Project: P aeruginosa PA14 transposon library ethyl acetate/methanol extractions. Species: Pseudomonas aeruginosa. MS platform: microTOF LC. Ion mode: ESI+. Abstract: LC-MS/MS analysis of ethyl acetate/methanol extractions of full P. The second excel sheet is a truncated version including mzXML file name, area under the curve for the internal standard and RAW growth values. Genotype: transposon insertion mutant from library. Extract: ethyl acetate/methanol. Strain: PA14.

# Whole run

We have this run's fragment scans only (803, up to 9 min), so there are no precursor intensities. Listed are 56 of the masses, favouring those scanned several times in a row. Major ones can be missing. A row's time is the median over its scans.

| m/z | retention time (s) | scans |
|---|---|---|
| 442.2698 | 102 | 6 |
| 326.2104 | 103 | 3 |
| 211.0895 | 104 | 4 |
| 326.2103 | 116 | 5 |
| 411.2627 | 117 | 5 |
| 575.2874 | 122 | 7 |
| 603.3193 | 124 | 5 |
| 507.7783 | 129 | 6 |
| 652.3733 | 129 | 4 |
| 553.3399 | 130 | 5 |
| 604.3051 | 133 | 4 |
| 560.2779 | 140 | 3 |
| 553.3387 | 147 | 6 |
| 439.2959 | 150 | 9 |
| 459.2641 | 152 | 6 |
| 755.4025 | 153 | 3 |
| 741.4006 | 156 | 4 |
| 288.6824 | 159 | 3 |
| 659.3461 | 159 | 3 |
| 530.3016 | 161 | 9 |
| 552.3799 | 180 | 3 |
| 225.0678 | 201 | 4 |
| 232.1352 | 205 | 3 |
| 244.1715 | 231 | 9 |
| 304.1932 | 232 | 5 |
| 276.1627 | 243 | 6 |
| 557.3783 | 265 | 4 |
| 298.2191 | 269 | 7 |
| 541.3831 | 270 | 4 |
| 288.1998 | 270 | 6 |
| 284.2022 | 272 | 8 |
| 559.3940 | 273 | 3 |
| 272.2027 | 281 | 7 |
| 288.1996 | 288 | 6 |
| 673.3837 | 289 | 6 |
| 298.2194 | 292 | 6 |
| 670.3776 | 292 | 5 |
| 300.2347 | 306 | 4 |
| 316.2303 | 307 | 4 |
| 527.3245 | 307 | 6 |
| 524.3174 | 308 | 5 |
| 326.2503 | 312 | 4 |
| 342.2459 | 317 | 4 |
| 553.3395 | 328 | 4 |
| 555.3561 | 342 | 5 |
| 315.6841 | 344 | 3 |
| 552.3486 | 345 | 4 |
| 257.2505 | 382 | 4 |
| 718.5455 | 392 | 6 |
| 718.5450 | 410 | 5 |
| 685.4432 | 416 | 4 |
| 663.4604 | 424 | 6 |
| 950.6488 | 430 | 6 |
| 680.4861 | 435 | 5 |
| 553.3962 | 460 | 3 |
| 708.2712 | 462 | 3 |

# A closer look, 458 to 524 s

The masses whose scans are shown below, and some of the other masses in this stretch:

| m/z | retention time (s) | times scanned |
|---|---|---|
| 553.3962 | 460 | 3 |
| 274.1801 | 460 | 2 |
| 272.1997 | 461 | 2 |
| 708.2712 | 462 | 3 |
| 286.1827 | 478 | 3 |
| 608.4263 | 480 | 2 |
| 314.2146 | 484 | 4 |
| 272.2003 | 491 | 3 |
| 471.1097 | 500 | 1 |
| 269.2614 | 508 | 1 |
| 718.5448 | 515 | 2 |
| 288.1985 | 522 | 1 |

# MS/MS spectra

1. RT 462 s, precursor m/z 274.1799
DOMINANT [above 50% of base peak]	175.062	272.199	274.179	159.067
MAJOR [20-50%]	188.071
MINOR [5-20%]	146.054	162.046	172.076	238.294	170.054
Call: Likely formula C17H23NO2 ([M+H]+, ion C17H24NO2+). (p = 0.81). Class: Quinolines and derivatives. This scan alone may not settle the call.
Possible structures for C17H23NO2 [M+H]+ (probability):
  1-hydroxy-2-octylquinolin-4-one, CCCCCCCCc1cc(=O)c2ccccc2n1O 12%
  3-hydroxy-2-octyl-1H-quinolin-4-one, CCCCCCCCc1nc2ccccc2c(O)c1O (in silico) 6%
  2-heptyl-1-methoxy-4(1H)-quinolinone, CCCCCCCc1cc(=O)c2ccccc2n1OC 5%
  something else 77%

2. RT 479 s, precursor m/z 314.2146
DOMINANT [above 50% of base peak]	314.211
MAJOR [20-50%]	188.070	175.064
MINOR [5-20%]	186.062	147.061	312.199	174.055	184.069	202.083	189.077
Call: Peaks explained: 188.070 C11H10NO2+, 174.055 C10H8NO2+. Tentative composition C20H28NO2+.

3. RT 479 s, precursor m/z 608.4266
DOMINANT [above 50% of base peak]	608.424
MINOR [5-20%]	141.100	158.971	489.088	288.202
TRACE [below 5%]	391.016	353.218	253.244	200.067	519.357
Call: Tentative composition C31H63NO8P+. This scan alone may not settle the call.

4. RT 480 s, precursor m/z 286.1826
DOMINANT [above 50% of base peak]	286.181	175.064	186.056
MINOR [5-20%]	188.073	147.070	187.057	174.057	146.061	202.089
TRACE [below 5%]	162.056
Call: Probably not a sample metabolite as such: calcium adduct ion, CaC15H29NNa+. (p = 0.79)

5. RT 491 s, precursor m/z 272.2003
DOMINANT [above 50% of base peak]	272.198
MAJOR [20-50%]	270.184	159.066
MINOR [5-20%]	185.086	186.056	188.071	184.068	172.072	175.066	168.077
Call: Likely formula C18H25NO ([M+H]+, ion C18H26NO+).

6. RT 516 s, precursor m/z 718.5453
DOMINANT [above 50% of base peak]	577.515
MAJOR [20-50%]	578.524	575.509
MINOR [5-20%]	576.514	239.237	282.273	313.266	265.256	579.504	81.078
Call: Tentative composition C39H77NO8P+. (p = 0.87) Class: Glycerophospholipids.

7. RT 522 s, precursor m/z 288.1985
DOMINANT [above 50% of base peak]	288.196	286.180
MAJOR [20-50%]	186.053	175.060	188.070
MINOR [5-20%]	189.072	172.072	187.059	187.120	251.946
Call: Tentative composition C18H26NO2+. This scan alone may not settle the call.

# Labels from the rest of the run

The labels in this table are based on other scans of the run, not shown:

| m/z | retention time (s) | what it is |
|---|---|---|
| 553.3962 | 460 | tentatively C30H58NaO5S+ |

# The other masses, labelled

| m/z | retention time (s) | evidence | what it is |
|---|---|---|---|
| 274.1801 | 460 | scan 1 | probably C17H23NO2 [M+H]+ |
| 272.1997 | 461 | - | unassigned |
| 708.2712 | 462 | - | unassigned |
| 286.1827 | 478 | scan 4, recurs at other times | probably a calcium adduct ion (perhaps background, or a peak's tail) |
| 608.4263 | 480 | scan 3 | tentatively C31H63NO8P+ |
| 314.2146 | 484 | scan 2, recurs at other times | tentatively C20H28NO2+ (perhaps background, or a peak's tail) |
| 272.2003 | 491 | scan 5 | probably C18H25NO [M+H]+ |
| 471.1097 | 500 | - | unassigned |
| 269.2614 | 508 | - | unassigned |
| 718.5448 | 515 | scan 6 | tentatively C39H77NO8P+ |
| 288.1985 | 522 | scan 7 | tentatively C18H26NO2+ |